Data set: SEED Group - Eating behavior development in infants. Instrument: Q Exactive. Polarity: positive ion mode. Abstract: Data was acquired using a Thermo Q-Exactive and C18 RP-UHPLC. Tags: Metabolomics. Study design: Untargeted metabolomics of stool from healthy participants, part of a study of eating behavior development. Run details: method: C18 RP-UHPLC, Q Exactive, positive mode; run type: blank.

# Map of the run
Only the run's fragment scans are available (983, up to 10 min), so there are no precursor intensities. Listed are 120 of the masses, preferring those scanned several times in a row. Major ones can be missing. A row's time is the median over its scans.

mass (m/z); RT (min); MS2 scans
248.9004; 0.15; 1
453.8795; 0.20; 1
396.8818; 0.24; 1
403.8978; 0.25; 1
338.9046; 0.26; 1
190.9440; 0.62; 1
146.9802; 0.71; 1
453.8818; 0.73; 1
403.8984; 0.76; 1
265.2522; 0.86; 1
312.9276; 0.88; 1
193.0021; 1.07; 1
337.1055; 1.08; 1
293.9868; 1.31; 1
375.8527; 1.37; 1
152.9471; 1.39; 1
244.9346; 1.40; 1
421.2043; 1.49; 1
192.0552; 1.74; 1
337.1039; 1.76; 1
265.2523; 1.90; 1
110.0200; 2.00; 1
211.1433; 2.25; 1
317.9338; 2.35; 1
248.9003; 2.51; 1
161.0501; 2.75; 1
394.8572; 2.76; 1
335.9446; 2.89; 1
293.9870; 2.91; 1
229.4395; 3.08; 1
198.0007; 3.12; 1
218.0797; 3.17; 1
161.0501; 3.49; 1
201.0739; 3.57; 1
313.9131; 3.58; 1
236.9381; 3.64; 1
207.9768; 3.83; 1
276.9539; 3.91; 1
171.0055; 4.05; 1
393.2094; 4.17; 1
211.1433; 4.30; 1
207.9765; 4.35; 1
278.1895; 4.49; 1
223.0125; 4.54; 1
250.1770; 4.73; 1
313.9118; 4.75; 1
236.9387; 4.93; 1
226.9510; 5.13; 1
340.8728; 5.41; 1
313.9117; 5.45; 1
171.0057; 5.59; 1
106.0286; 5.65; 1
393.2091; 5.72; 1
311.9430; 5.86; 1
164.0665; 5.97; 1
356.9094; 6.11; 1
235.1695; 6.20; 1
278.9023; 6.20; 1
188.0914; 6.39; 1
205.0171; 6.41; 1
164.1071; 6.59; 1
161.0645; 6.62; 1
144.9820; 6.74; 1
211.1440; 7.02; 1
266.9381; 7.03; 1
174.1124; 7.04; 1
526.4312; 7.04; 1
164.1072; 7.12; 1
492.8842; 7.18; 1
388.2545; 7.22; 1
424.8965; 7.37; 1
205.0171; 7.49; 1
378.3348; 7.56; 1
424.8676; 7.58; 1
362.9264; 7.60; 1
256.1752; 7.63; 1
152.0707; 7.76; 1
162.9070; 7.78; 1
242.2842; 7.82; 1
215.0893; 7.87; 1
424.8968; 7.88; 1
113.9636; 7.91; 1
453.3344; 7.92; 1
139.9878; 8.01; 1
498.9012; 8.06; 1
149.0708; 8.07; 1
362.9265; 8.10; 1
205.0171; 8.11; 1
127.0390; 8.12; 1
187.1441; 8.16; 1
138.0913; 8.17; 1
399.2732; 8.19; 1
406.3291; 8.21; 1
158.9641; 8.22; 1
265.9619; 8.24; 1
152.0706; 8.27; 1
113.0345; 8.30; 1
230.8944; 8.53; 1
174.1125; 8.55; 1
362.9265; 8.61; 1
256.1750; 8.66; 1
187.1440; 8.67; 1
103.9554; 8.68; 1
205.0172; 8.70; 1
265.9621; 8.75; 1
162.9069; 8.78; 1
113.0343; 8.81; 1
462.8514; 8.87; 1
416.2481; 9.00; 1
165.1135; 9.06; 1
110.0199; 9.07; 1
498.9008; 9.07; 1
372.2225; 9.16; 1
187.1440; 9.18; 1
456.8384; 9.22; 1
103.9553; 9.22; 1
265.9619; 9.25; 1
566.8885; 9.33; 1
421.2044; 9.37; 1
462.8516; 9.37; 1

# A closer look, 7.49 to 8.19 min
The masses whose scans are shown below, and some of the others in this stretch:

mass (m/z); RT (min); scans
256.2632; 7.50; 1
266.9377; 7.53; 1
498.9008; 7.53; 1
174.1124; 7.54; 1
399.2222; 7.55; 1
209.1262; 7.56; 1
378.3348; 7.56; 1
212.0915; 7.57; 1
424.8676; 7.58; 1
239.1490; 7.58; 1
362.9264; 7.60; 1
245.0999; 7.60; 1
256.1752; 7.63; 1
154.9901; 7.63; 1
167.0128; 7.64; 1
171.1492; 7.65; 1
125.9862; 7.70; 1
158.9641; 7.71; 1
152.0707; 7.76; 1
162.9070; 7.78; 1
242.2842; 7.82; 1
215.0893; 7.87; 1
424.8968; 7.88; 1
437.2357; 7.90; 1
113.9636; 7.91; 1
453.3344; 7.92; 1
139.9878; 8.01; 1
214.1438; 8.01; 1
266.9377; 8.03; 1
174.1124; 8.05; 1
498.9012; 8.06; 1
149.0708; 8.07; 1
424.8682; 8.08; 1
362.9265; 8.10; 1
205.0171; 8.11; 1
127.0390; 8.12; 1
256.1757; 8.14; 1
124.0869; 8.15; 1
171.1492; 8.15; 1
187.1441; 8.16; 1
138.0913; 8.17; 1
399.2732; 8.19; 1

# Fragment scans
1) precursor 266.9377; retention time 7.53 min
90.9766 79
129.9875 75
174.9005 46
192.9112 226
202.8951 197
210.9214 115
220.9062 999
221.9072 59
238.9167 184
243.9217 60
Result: Reads as inorganic or metal-containing ion. Confidence 0.80.

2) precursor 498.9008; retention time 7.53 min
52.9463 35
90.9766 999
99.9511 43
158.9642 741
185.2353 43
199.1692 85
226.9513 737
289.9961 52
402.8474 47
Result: Reads as salt cluster ion. Confidence 0.96.

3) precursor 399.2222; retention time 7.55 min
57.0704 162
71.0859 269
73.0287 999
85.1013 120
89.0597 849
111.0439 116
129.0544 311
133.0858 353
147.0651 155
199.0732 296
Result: Tentative composition C17H35O10+. Confidence 0.63.
Chance of each structure for C17H34O10 [M+H]+:
- O=C(O)CCOCCOCCOCCOCCOCCOCCOCCO, p=0.36
- not listed, p=0.64
Annotated peaks:
- 147.0651: C6H11O4+
- 133.0858: C6H13O3+
- 129.0544: C6H9O3+
- 111.0439: C6H7O2+
- 89.0597: C4H9O2+
- 85.1013: C6H13+
- 73.0287: C3H5O2+
- 71.0859: C5H11+
- 57.0704: C4H9+

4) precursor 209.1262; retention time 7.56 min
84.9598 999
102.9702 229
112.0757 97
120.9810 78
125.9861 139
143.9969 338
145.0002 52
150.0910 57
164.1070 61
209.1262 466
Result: Tentative composition C9H18N2NaO2+. Another ion of the same compound would help confirm this. Some main peaks are unassigned, so the spectrum may be mixed.

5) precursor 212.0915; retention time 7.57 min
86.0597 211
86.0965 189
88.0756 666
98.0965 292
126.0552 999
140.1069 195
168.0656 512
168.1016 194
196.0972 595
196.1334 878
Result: The ion is C10H14NO4+. Confidence 0.99.
Annotated peaks:
- 168.1016: C9H14NO2+ (loss of CO2)
- 168.0656: C8H10NO3+ (loss of C2H4O)
- 140.1069: C8H14NO+ (loss of C2O3)
- 126.0552: C6H8NO2+ (loss of C4H6O2)
- 98.0965: C6H12N+
- 88.0756: C4H10NO+
- 86.0597: C4H8NO+

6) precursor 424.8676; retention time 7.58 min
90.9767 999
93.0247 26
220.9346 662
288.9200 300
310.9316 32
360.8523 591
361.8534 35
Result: Reads as inorganic or metal-containing ion. Confidence 0.80.

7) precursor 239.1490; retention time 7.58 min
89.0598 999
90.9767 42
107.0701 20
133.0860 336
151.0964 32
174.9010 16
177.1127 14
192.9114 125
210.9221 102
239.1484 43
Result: [M+H]+ of C10H22O6, probably pentaethylene glycol, OCCOCCOCCOCCOCCO. Confidence 0.87.
Chance of each structure for C10H22O6 [M+H]+:
- pentaethylene glycol, OCCOCCOCCOCCOCCO, p=0.87
- not listed, p=0.13
Annotated peaks:
- 239.1484: C10H23O6+ (precursor)
- 133.0860: C6H13O3+
- 89.0598: C4H9O2+

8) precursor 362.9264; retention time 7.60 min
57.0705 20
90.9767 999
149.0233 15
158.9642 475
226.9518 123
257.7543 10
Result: Reads as salt cluster ion. Confidence 0.94.

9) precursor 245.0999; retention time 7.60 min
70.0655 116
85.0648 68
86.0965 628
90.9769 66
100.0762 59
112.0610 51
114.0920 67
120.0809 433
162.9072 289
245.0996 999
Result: Fragments with one fitting formula: 120.0809 C8H10N+, 114.0920 C6H12NO+, 100.0762 C5H10NO+, 86.0965 C5H12N+, 85.0648 C5H9O+, 70.0655 C4H8N+. No formula scored well. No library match.

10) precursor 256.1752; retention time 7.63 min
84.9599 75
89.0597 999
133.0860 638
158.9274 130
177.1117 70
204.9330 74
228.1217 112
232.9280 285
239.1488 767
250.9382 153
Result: Tentatively pentaethylene glycol, OCCOCCOCCOCCOCCO (C10H22O6, [M+NH4]+). Confidence 0.60. Likely class: Organooxygen compounds.
Chance of each structure for C10H22O6 [M+NH4]+:
- pentaethylene glycol, OCCOCCOCCOCCOCCO, p=0.60
- not listed, p=0.40
Annotated peaks:
- 239.1488: C10H23O6+ (loss of NH3)
- 177.1117: C8H17O4+
- 133.0860: C6H13O3+
- 89.0597: C4H9O2+

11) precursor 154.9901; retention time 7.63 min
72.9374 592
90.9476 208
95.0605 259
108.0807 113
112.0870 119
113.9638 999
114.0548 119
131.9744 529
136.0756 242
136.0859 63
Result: Reads as iron adduct ion (FeC4H7N2O+). Confidence 0.95.

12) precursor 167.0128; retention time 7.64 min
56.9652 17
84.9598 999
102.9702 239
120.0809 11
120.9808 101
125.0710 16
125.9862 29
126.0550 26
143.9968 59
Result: Reads as inorganic or metal-containing ion. Confidence 0.80.

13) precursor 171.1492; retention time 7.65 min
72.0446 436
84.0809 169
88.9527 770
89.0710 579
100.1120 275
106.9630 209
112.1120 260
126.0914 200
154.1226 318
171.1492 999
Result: C9H19N2O+; most likely C9H18N2O as [M+H]+. No structure assigned. Confidence 0.83.
Annotated peaks:
- 171.1492: C9H19N2O+ (precursor)
- 154.1226: C9H16NO+ (loss of NH3)
- 126.0914: C7H12NO+ (loss of C2H7N)
- 112.1120: C7H14N+ (loss of C2H5NO)
- 100.1120: C6H14N+ (loss of C3H5NO)
- 89.0710: C3H9N2O+ (loss of C6H10)
- 84.0809: C5H10N+ (loss of C4H9NO)
- 72.0446: C3H6NO+ (loss of C6H13N)

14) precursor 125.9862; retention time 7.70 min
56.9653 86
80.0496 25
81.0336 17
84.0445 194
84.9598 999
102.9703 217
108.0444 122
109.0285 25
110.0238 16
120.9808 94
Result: Reads as calcium adduct ion (CaC3H4NO2+). Confidence 0.65.

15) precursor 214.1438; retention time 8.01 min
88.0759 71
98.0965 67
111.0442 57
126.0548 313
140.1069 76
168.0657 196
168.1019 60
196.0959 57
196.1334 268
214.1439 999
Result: The ion is C11H20NO3+. Confidence 0.99.
Annotated peaks:
- 214.1439: C11H20NO3+ (precursor)
- 196.1334: C11H18NO2+ (loss of H2O)
- 168.1019: C9H14NO2+ (loss of C2H6O)
- 140.1069: C8H14NO+ (loss of C3H6O2)
- 126.0548: C6H8NO2+ (loss of C5H12O)
- 111.0442: C6H7O2+
- 98.0965: C6H12N+
- 88.0759: C4H10NO+

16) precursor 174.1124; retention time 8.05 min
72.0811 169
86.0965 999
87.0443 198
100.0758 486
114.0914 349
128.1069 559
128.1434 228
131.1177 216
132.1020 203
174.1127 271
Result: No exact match. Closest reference: 3-hydroxypentanoyl valine, CCC(O)CC(=O)NC(C(=O)O)C(C)C ([M+H]+ 218.1387), shifted by -44.0262 (-C2H4O). So [M+H]+ of C8H15NO3. The link is tentative.
Annotated peaks:
- 174.1127: C8H16NO3+ (precursor)
- 132.1020: C6H14NO2+ (loss of C2H2O)
- 128.1069: C7H14NO+ (loss of CH2O2)
- 114.0914: C6H12NO+ (loss of C2H4O2)
- 100.0758: C5H10NO+ (loss of C3H6O2)
- 87.0443: C4H7O2+ (loss of C4H9NO)
- 86.0965: C5H12N+ (loss of C3H4O3)
- 72.0811: C4H10N+

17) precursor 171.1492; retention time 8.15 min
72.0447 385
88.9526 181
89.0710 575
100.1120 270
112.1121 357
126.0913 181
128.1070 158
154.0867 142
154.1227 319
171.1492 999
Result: C9H19N2O+; most likely C9H18N2O as [M+H]+. No structure assigned. Confidence 0.83.
Annotated peaks:
- 171.1492: C9H19N2O+ (precursor)
- 154.1227: C9H16NO+ (loss of NH3)
- 128.1070: C7H14NO+ (loss of C2H5N)
- 126.0913: C7H12NO+ (loss of C2H7N)
- 112.1121: C7H14N+ (loss of C2H5NO)
- 100.1120: C6H14N+ (loss of C3H5NO)
- 89.0710: C3H9N2O+ (loss of C6H10)
- 72.0447: C3H6NO+ (loss of C6H13N)

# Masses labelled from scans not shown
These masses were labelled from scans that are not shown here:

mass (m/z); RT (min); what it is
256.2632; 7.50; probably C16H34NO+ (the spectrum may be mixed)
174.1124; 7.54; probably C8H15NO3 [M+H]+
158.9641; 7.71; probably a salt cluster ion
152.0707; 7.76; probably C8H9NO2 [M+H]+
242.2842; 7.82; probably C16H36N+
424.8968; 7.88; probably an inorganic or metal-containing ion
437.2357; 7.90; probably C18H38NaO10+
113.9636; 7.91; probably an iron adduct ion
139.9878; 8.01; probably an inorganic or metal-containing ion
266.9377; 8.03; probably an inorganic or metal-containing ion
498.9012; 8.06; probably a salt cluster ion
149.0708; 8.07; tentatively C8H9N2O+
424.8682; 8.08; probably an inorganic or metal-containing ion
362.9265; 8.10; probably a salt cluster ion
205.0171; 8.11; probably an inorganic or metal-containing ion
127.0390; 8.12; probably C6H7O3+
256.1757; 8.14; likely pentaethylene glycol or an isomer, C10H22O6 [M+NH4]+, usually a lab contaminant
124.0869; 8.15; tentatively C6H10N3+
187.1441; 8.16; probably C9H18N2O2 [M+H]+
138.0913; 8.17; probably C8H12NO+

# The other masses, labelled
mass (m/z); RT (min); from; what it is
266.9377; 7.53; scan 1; probably an inorganic or metal-containing ion
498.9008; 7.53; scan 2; probably a salt cluster ion
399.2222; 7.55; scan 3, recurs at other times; tentatively C17H35O10+ (perhaps background, or a peak's tail)
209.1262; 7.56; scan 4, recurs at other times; tentatively C9H18N2NaO2+ (the spectrum may be mixed) (perhaps background, or a peak's tail)
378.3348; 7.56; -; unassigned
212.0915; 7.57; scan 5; C10H14NO4+
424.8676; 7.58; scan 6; probably an inorganic or metal-containing ion
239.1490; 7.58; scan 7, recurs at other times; likely pentaethylene glycol, C10H22O6 [M+H]+, usually a lab contaminant (perhaps background, or a peak's tail)
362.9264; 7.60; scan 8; probably a salt cluster ion
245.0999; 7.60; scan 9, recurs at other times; unassigned (perhaps background, or a peak's tail)
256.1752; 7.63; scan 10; tentatively pentaethylene glycol, C10H22O6 [M+NH4]+, usually a lab contaminant
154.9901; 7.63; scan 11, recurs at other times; probably an iron adduct ion (perhaps background, or a peak's tail)
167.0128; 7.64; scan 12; probably an inorganic or metal-containing ion
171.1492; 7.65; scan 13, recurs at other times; probably C9H18N2O [M+H]+ (perhaps background, or a peak's tail)
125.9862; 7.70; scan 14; probably a calcium adduct ion
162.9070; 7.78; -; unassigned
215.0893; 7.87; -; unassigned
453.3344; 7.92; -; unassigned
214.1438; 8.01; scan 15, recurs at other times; C11H20NO3+ (perhaps background, or a peak's tail)
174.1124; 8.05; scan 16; probably C8H15NO3 [M+H]+
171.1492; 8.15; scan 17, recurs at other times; probably C9H18N2O [M+H]+ (perhaps background, or a peak's tail)
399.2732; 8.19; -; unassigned